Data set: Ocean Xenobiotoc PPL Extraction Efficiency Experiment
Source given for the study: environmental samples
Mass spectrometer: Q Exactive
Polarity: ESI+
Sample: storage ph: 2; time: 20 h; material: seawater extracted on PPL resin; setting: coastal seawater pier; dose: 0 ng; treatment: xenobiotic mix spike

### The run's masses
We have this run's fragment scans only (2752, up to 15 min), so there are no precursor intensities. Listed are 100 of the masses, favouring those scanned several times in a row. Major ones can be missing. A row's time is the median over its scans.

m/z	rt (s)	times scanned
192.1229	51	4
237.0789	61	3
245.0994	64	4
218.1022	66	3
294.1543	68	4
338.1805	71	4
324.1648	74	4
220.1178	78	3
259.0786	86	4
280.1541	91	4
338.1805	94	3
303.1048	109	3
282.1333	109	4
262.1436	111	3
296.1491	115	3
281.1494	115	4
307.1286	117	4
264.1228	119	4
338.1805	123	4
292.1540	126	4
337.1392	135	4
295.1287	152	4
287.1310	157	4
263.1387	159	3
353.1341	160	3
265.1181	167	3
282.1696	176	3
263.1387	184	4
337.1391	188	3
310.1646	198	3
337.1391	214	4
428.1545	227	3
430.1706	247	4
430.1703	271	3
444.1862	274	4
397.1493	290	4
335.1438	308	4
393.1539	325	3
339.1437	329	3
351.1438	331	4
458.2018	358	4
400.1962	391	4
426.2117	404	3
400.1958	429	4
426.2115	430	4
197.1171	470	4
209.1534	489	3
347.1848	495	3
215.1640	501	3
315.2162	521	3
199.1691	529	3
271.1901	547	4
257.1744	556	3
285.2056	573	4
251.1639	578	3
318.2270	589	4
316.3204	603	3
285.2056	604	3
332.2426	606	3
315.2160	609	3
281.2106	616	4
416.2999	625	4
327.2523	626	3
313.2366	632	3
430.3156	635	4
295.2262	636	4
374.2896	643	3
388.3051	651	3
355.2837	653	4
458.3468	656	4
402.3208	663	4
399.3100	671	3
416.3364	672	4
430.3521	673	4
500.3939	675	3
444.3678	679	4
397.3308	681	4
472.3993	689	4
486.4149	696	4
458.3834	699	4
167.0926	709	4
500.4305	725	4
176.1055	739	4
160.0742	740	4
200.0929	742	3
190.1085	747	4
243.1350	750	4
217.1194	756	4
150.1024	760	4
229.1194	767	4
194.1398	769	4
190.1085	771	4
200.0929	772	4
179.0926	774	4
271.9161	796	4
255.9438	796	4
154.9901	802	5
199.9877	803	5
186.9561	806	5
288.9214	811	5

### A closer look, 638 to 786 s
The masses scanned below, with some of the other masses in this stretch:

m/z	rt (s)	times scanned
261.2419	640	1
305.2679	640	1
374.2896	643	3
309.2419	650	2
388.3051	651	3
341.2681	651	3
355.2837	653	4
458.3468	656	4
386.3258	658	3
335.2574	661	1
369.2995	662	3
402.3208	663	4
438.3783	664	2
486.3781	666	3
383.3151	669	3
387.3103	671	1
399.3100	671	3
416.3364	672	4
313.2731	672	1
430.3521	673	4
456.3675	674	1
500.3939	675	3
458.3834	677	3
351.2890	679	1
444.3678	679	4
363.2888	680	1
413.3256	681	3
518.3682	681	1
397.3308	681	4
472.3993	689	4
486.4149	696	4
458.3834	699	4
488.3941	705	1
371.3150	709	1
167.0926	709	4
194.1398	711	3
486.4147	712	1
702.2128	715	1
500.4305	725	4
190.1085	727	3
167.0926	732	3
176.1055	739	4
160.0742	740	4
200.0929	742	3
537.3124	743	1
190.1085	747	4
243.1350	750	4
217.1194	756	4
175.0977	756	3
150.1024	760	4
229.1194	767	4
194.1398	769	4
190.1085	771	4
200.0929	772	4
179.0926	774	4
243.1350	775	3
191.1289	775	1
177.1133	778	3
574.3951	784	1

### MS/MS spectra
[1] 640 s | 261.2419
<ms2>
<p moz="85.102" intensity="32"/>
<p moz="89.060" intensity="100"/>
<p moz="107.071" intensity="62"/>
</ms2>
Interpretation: [M+H]+ of C15H32O3; probably 2-(2-undecoxyethoxy)ethanol, CCCCCCCCCCCOCCOCCO or a near isomer. (p = 0.71). Likely class: Organooxygen compounds.
Peak assignments:
85.102 C6H13+
107.071 C4H11O3+

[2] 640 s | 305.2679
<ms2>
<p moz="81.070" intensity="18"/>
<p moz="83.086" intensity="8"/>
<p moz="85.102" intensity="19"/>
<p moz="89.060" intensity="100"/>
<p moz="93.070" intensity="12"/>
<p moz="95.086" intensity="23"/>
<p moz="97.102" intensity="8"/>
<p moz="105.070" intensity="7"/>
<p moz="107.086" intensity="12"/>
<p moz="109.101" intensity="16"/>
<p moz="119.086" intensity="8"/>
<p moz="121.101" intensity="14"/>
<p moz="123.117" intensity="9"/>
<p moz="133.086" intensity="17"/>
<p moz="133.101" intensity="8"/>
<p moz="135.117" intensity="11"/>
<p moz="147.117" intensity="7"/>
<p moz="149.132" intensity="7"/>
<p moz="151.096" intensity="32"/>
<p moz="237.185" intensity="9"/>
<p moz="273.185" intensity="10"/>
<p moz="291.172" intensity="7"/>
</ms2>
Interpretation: Tentatively 2-[2-(2-undecoxyethoxy)ethoxy]ethanol, CCCCCCCCCCCOCCOCCOCCO or a related isomer (C17H36O4, [M+H]+). A better scan would help confirm this. (p = 0.54).
Peak assignments:
81.070 C6H9+
83.086 C6H11+
85.102 C6H13+
93.070 C7H9+
95.086 C7H11+
97.102 C7H13+
105.070 C8H9+
107.086 C8H11+
109.101 C8H13+
119.086 C9H11+
121.101 C9H13+
123.117 C9H15+
135.117 C10H15+
147.117 C11H15+
149.132 C11H17+
151.096 C6H15O4+

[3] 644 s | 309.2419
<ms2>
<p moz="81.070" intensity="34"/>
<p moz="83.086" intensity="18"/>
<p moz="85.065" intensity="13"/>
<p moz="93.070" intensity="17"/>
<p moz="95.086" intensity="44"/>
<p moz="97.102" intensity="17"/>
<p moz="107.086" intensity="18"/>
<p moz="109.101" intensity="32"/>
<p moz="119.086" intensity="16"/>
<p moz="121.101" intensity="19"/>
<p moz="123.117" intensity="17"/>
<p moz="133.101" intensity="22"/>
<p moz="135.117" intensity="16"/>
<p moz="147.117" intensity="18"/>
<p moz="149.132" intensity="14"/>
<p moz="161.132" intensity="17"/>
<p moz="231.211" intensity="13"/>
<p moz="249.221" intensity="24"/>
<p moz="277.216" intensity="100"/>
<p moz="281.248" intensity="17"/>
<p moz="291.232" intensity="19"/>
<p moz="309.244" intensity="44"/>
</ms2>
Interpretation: The ion is C19H33O3+. (p = 1.00).
Peak assignments:
81.070 C6H9+
83.086 C6H11+
85.065 C5H9O+
93.070 C7H9+
95.086 C7H11+
97.102 C7H13+
107.086 C8H11+
109.101 C8H13+
119.086 C9H11+
121.101 C9H13+
123.117 C9H15+
135.117 C10H15+
147.117 C11H15+
149.132 C11H17+
161.132 C12H17+
231.211 C17H27+
249.221 C17H29O+
281.248 C18H33O2+
291.232 C19H31O2+
309.244 C19H33O3+ precursor

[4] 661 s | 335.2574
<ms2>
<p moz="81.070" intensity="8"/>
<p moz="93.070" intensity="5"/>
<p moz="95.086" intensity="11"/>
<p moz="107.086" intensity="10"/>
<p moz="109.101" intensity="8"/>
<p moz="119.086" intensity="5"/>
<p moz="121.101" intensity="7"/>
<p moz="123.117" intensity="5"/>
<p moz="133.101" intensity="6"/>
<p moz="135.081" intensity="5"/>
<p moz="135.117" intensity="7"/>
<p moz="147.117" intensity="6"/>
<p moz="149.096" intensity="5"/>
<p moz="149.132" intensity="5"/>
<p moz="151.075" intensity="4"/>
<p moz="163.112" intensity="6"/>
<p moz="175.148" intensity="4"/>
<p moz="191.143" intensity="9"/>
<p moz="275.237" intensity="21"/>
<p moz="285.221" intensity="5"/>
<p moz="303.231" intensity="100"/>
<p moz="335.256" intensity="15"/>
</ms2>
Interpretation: The ion is C21H35O3+.

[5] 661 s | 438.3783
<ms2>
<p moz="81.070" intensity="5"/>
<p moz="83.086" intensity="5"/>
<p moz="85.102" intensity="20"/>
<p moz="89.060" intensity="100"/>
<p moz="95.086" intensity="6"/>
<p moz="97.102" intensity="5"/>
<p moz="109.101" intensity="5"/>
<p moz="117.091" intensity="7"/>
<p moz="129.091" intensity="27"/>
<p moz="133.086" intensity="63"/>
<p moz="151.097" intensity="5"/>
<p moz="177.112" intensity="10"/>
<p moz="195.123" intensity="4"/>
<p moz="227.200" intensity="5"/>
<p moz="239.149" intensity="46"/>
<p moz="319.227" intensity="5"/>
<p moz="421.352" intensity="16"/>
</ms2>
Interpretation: Tentatively 2-[2-[2-[2-(2-tridecoxyethoxy)ethoxy]ethoxy]ethoxy]ethanol, CCCCCCCCCCCCCOCCOCCOCCOCCOCCO or a related isomer (C23H48O6, [M+NH4]+). (p = 0.52). Likely class: Organooxygen compounds.
Ranked candidates for C23H48O6 [M+NH4]+:
2-[2-[2-[2-(2-tridecoxyethoxy)ethoxy]ethoxy]ethoxy]ethanol, CCCCCCCCCCCCCOCCOCCOCCOCCOCCO: 44%
none of these: 56%
Peak assignments:
81.070 C6H9+
83.086 C6H11+
85.102 C6H13+
95.086 C7H11+
97.102 C7H13+
109.101 C8H13+
117.091 C6H13O2+
129.091 C7H13O2+
151.097 C6H15O4+
195.123 C8H19O5+
239.149 C10H23O6+
421.352 C23H49O6+

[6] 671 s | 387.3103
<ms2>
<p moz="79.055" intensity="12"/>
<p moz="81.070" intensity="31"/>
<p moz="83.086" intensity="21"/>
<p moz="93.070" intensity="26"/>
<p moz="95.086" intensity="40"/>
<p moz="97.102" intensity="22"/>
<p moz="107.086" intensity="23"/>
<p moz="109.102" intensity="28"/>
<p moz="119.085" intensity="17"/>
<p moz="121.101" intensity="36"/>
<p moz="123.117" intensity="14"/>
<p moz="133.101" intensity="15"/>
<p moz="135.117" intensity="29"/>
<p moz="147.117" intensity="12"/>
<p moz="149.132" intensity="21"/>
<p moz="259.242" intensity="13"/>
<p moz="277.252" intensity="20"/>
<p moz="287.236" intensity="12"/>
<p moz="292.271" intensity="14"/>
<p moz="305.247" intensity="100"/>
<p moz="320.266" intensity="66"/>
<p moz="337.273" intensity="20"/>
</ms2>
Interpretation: C22H43O5+; most likely C22H42O5 as [M+H]+. No structure assigned. (p = 0.97).
Peak assignments:
79.055 C6H7+
81.070 C6H9+
83.086 C6H11+
93.070 C7H9+
95.086 C7H11+
97.102 C7H13+
107.086 C8H11+
109.102 C8H13+
119.085 C9H11+
121.101 C9H13+
123.117 C9H15+
135.117 C10H15+
147.117 C11H15+
149.132 C11H17+
259.242 C19H31+

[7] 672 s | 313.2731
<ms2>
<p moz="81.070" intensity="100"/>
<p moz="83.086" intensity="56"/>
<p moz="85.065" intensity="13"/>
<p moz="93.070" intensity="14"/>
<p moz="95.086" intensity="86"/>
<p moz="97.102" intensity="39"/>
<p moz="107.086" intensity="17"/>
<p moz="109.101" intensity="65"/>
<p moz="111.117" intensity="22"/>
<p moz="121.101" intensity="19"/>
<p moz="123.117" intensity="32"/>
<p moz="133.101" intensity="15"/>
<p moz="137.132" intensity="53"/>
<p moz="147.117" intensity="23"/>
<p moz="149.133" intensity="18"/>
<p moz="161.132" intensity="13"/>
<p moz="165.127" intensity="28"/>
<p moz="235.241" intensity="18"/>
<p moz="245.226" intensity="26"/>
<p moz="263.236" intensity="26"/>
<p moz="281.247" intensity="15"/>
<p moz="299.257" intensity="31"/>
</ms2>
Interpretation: C19H37O3+; most likely C19H36O3 as [M+H]+. No structure assigned. (p = 0.83).
Peak assignments:
81.070 C6H9+
83.086 C6H11+
85.065 C5H9O+
93.070 C7H9+
95.086 C7H11+
97.102 C7H13+
107.086 C8H11+
109.101 C8H13+
111.117 C8H15+
121.101 C9H13+
123.117 C9H15+
137.132 C10H17+
147.117 C11H15+
149.133 C11H17+
161.132 C12H17+
165.127 C11H17O+
245.226 C18H29+

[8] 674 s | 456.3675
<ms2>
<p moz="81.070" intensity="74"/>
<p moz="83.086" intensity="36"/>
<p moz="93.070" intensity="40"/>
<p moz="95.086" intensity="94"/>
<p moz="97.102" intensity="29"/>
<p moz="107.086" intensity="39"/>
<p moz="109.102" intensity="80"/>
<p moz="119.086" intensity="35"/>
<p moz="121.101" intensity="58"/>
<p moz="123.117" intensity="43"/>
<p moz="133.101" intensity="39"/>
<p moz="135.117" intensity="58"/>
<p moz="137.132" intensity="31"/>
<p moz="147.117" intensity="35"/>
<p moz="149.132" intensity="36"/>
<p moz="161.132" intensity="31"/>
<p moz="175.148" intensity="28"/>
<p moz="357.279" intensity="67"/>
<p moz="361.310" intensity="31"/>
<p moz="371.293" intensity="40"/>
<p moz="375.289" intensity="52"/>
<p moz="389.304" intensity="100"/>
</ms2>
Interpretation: C26H50NO5+; most likely C26H46O5 as [M+NH4]+. No structure assigned. (p = 0.95).
Peak assignments:
81.070 C6H9+
83.086 C6H11+
93.070 C7H9+
95.086 C7H11+
97.102 C7H13+
107.086 C8H11+
109.102 C8H13+
119.086 C9H11+
121.101 C9H13+
123.117 C9H15+
135.117 C10H15+
137.132 C10H17+
147.117 C11H15+
149.132 C11H17+
161.132 C12H17+
175.148 C13H19+
357.279 C24H37O2+

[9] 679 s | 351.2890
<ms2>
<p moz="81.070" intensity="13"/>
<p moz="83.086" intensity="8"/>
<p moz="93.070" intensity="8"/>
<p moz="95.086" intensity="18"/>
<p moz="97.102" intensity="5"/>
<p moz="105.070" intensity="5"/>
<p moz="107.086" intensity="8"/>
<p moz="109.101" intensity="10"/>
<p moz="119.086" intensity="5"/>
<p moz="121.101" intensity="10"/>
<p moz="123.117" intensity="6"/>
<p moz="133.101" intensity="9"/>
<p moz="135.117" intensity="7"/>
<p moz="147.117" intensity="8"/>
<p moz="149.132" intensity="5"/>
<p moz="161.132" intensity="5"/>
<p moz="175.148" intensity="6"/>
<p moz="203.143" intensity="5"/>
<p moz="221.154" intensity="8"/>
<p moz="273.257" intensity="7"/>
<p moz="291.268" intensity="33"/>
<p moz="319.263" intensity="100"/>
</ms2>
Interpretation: The ion is C22H39O3+.

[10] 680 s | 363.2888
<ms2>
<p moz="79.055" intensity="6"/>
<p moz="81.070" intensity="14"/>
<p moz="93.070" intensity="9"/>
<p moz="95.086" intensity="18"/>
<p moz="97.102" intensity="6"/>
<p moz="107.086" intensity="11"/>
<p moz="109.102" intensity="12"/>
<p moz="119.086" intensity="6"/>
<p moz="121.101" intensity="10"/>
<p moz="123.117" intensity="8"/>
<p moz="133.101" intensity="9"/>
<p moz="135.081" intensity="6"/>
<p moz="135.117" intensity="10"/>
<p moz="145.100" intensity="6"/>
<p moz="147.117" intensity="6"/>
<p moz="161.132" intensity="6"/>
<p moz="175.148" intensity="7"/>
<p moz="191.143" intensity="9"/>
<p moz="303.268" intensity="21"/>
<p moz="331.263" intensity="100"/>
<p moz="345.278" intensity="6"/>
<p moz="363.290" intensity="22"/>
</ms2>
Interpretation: The ion is C23H39O3+.

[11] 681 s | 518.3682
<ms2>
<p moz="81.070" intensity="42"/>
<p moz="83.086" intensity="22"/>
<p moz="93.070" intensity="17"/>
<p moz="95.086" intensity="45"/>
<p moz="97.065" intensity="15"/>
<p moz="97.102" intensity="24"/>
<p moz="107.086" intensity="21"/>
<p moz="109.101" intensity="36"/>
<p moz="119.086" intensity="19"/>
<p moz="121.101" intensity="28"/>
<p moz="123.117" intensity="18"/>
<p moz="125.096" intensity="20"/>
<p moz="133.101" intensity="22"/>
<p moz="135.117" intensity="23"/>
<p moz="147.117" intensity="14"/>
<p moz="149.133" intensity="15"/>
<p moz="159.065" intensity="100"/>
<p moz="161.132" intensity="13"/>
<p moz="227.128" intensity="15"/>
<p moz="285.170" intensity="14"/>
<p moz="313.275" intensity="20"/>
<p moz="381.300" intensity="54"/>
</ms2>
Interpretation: Best ion formula, uncertain: C27H52NO8+. (p = 0.56).
Peak assignments:
81.070 C6H9+
83.086 C6H11+
93.070 C7H9+
95.086 C7H11+
97.065 C6H9O+
97.102 C7H13+
107.086 C8H11+
109.101 C8H13+
119.086 C9H11+
121.101 C9H13+
123.117 C9H15+
125.096 C8H13O+
135.117 C10H15+
147.117 C11H15+
149.133 C11H17+
159.065 C7H11O4+
161.132 C12H17+
227.128 C12H19O4+
285.170 C15H25O5+
313.275 C19H37O3+
381.300 C23H41O4+

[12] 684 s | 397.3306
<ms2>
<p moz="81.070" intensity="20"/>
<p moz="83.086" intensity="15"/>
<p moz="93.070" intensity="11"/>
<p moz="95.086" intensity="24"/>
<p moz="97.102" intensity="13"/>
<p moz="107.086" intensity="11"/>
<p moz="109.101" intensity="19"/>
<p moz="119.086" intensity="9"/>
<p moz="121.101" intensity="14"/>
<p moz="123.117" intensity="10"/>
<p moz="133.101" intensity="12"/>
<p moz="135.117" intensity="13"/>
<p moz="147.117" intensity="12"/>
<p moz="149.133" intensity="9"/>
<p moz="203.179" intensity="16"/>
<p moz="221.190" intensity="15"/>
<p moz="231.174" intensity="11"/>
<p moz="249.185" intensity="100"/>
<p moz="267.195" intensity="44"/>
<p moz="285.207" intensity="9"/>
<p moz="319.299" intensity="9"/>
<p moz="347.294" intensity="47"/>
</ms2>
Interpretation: The ion is C24H45O4+. (p = 1.00). Likely class: Fatty Acyls.
Peak assignments:
81.070 C6H9+
83.086 C6H11+
93.070 C7H9+
95.086 C7H11+
97.102 C7H13+
107.086 C8H11+
109.101 C8H13+
119.086 C9H11+
121.101 C9H13+
123.117 C9H15+
135.117 C10H15+
147.117 C11H15+
149.133 C11H17+
203.179 C15H23+
221.190 C15H25O+
267.195 C16H27O3+
285.207 C16H29O4+

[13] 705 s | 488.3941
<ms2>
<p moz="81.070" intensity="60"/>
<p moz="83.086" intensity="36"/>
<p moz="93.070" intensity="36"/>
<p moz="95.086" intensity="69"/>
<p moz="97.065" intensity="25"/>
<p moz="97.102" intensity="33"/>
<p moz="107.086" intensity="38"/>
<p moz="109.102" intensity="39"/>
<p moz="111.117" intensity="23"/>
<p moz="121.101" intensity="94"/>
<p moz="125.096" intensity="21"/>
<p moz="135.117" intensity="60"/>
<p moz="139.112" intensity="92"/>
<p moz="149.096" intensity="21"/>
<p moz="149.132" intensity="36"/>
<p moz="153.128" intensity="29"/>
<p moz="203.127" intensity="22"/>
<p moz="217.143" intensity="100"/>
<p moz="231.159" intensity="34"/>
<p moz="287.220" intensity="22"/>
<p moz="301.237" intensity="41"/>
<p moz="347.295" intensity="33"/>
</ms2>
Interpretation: Best ion formula, uncertain: C27H54NO6+. This spectrum alone may not be enough to confirm it. (p = 0.55).
Peak assignments:
81.070 C6H9+
83.086 C6H11+
93.070 C7H9+
95.086 C7H11+
97.065 C6H9O+
97.102 C7H13+
107.086 C8H11+
109.102 C8H13+
111.117 C8H15+
121.101 C9H13+
125.096 C8H13O+
135.117 C10H15+
139.112 C9H15O+
149.096 C10H13O+
149.132 C11H17+
153.128 C10H17O+
217.143 C11H21O4+

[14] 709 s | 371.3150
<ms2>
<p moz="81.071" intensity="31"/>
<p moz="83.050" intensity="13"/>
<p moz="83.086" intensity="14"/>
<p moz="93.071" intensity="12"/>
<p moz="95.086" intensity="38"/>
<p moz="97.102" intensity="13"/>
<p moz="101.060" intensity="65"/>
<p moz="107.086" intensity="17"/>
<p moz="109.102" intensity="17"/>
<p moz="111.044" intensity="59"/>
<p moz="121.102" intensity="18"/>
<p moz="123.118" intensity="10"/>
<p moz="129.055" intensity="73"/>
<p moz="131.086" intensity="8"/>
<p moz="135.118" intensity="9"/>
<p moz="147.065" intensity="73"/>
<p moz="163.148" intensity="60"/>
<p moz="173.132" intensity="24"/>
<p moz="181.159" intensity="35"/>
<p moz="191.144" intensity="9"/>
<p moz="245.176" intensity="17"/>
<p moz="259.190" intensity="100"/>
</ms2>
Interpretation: C22H43O4+; most likely C22H42O4 as [M+H]+. No structure assigned. (p = 1.00).
Peak assignments:
81.071 C6H9+
83.050 C5H7O+
83.086 C6H11+
93.071 C7H9+
95.086 C7H11+
97.102 C7H13+
101.060 C5H9O2+
107.086 C8H11+
109.102 C8H13+
111.044 C6H7O2+
121.102 C9H13+
123.118 C9H15+
129.055 C6H9O3+
131.086 C10H11+
135.118 C10H15+
147.065 C6H11O4+
163.148 C12H19+
173.132 C13H17+
181.159 C12H21O+
191.144 C13H19O+
245.176 C13H25O4+
259.190 C14H27O4+

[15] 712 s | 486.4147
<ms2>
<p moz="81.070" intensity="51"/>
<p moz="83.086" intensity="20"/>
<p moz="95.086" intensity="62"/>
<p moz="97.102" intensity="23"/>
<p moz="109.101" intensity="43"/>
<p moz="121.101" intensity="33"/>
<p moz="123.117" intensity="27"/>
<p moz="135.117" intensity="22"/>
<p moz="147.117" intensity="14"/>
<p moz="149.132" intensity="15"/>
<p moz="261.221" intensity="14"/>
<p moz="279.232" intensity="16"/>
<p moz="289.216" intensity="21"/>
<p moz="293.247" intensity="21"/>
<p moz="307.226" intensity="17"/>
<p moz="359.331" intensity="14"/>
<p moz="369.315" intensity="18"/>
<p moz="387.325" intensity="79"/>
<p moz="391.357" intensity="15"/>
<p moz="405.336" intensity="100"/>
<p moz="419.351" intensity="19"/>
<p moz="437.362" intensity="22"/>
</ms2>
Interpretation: C28H56NO5+; most likely C28H52O5 as [M+NH4]+. No structure assigned. (p = 0.98).
Peak assignments:
81.070 C6H9+
83.086 C6H11+
95.086 C7H11+
97.102 C7H13+
109.101 C8H13+
121.101 C9H13+
123.117 C9H15+
135.117 C10H15+
147.117 C11H15+
149.132 C11H17+
261.221 C18H29O+
359.331 C25H43O+
369.315 C26H41O+
391.357 C26H47O2+

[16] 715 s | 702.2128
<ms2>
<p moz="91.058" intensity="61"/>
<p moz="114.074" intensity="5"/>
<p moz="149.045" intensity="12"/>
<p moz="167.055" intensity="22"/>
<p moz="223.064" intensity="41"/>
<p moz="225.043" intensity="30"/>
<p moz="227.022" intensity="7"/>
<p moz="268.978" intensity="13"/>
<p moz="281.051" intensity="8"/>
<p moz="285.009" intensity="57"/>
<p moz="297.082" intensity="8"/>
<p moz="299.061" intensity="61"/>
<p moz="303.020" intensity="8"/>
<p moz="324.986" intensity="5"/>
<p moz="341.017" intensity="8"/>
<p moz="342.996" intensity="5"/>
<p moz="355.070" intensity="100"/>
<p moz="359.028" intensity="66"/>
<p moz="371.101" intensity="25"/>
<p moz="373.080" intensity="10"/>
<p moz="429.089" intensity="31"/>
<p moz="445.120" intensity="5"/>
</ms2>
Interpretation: Reads as siloxane background ion. (p = 0.95)

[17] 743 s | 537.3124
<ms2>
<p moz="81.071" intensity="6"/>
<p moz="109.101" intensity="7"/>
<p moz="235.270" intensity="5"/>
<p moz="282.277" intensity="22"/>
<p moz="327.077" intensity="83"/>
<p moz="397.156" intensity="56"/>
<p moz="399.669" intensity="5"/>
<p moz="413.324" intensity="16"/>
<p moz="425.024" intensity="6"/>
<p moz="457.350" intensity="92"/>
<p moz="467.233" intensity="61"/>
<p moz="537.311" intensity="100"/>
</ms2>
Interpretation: C33H46O4P+; most likely C33H45O4P as [M+H]+. No structure assigned.

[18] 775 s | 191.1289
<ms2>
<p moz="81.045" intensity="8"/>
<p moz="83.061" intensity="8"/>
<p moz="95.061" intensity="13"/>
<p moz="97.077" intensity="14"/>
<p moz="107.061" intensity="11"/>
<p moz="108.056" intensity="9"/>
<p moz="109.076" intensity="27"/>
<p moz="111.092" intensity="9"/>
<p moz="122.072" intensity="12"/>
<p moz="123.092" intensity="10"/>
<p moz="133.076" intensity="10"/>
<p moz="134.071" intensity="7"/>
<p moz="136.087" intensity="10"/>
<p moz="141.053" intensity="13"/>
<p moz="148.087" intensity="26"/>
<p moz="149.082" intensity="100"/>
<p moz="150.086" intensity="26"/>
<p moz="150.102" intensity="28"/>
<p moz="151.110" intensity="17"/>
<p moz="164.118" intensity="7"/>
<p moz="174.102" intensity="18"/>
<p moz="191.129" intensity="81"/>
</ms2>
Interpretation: C10H15N4+; most likely C10H14N4 as [M+H]+. No structure assigned. (p = 0.82).
Peak assignments:
81.045 C4H5N2+
83.061 C4H7N2+
95.061 C5H7N2+
97.077 C5H9N2+
107.061 C6H7N2+
108.056 C5H6N3+
109.076 C6H9N2+
111.092 C6H11N2+
122.072 C6H8N3+
123.092 C7H11N2+
133.076 C8H9N2+
134.071 C7H8N3+
136.087 C7H10N3+
148.087 C8H10N3+
149.082 C7H9N4+
150.102 C8H12N3+
151.110 C8H13N3+•
164.118 C9H14N3+
174.102 C10H12N3+
191.129 C10H15N4+ precursor

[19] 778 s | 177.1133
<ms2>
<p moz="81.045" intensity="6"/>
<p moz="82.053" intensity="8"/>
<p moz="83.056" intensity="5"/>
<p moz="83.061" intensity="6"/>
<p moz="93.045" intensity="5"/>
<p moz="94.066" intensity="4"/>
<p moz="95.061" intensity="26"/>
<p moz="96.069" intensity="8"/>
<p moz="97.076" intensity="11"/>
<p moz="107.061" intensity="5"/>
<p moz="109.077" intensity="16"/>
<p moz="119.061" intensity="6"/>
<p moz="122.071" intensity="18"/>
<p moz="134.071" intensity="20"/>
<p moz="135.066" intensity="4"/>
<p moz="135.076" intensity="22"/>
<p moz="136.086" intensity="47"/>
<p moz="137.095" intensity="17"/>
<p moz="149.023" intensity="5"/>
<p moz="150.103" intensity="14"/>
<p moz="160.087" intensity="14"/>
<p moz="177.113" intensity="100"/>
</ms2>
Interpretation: The ion is C9H13N4+. (p = 1.00).
Peak assignments:
81.045 C4H5N2+
83.061 C4H7N2+
93.045 C5H5N2+
94.066 C6H8N+
95.061 C5H7N2+
97.076 C5H9N2+
107.061 C6H7N2+
109.077 C6H9N2+
119.061 C7H7N2+
122.071 C6H8N3+
134.071 C7H8N3+
135.066 C6H7N4+
137.095 C7H11N3+•
150.103 C8H12N3+
160.087 C9H10N3+
177.113 C9H13N4+ precursor

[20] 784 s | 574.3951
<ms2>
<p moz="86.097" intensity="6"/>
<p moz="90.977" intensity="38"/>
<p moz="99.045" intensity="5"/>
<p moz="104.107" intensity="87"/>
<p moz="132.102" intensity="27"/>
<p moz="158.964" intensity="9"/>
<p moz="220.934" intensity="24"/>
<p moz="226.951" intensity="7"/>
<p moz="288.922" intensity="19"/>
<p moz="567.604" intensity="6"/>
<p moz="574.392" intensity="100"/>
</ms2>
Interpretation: Low-mass fragments fit 132.102 C6H14NO2+, 104.107 C5H14NO+, 86.097 C5H12N+. Possible markers: 104.107 (choline). No confident formula. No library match.

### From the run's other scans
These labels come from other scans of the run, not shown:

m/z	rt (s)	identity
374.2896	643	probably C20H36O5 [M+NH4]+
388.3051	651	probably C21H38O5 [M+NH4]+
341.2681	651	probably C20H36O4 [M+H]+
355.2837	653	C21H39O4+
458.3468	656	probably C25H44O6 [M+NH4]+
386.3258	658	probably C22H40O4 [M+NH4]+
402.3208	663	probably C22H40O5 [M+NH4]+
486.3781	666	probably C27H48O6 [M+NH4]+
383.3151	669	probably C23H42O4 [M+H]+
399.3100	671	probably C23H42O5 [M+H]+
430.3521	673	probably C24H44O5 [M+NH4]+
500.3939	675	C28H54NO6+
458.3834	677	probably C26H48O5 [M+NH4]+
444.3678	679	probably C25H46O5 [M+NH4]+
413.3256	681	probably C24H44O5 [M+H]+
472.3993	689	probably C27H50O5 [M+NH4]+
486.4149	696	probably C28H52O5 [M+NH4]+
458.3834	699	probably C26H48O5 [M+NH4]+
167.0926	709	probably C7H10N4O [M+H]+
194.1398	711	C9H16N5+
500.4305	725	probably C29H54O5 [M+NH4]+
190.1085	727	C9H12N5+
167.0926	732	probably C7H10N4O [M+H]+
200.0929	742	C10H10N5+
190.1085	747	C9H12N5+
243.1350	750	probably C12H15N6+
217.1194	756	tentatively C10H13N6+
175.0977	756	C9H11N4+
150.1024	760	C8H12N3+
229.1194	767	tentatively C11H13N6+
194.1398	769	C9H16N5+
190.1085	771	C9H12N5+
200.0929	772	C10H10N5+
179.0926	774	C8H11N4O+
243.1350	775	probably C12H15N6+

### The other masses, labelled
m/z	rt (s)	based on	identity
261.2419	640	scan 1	likely 2-(2-undecoxyethoxy)ethanol or an isomer, C15H32O3 [M+H]+, usually a lab contaminant
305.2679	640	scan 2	tentatively 2-[2-(2-undecoxyethoxy)ethoxy]ethanol or an isomer, C17H36O4 [M+H]+, usually a lab contaminant
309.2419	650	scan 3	C19H33O3+
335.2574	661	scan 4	probably C21H35O3+
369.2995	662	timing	probably [M+H]+ of the molecule that gives 386.3258 (C22H40O4)
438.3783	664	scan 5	tentatively 2-[2-[2-[2-(2-tridecoxyethoxy)ethoxy]ethoxy]ethoxy]ethanol or an isomer, C23H48O6 [M+NH4]+, usually a lab contaminant
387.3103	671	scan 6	probably C22H42O5 [M+H]+
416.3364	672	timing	probably [M+NH4]+ of the molecule that gives 399.3100 (C23H42O5)
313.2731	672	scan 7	probably C19H36O3 [M+H]+
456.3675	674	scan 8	probably C26H46O5 [M+NH4]+
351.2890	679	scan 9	probably C22H39O3+
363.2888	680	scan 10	probably C23H39O3+
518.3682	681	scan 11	tentatively C27H52NO8+
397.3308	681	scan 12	C24H45O4+
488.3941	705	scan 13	tentatively C27H54NO6+
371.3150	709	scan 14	probably C22H42O4 [M+H]+
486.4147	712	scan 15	probably C28H52O5 [M+NH4]+
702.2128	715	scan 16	probably a siloxane background ion
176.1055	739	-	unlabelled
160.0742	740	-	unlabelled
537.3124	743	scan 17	probably C33H45O4P [M+H]+
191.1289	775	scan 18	probably C10H14N4 [M+H]+
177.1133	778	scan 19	C9H13N4+
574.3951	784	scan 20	unlabelled

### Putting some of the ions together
- At 658 s, 2 masses probably come from one molecule, C22H40O4: 386.3258 [M+NH4]+ and 369.2995 [M+H]+.
- At 671 s, 2 masses probably come from one molecule, C23H42O5: 399.3100 [M+H]+ and 416.3364 [M+NH4]+.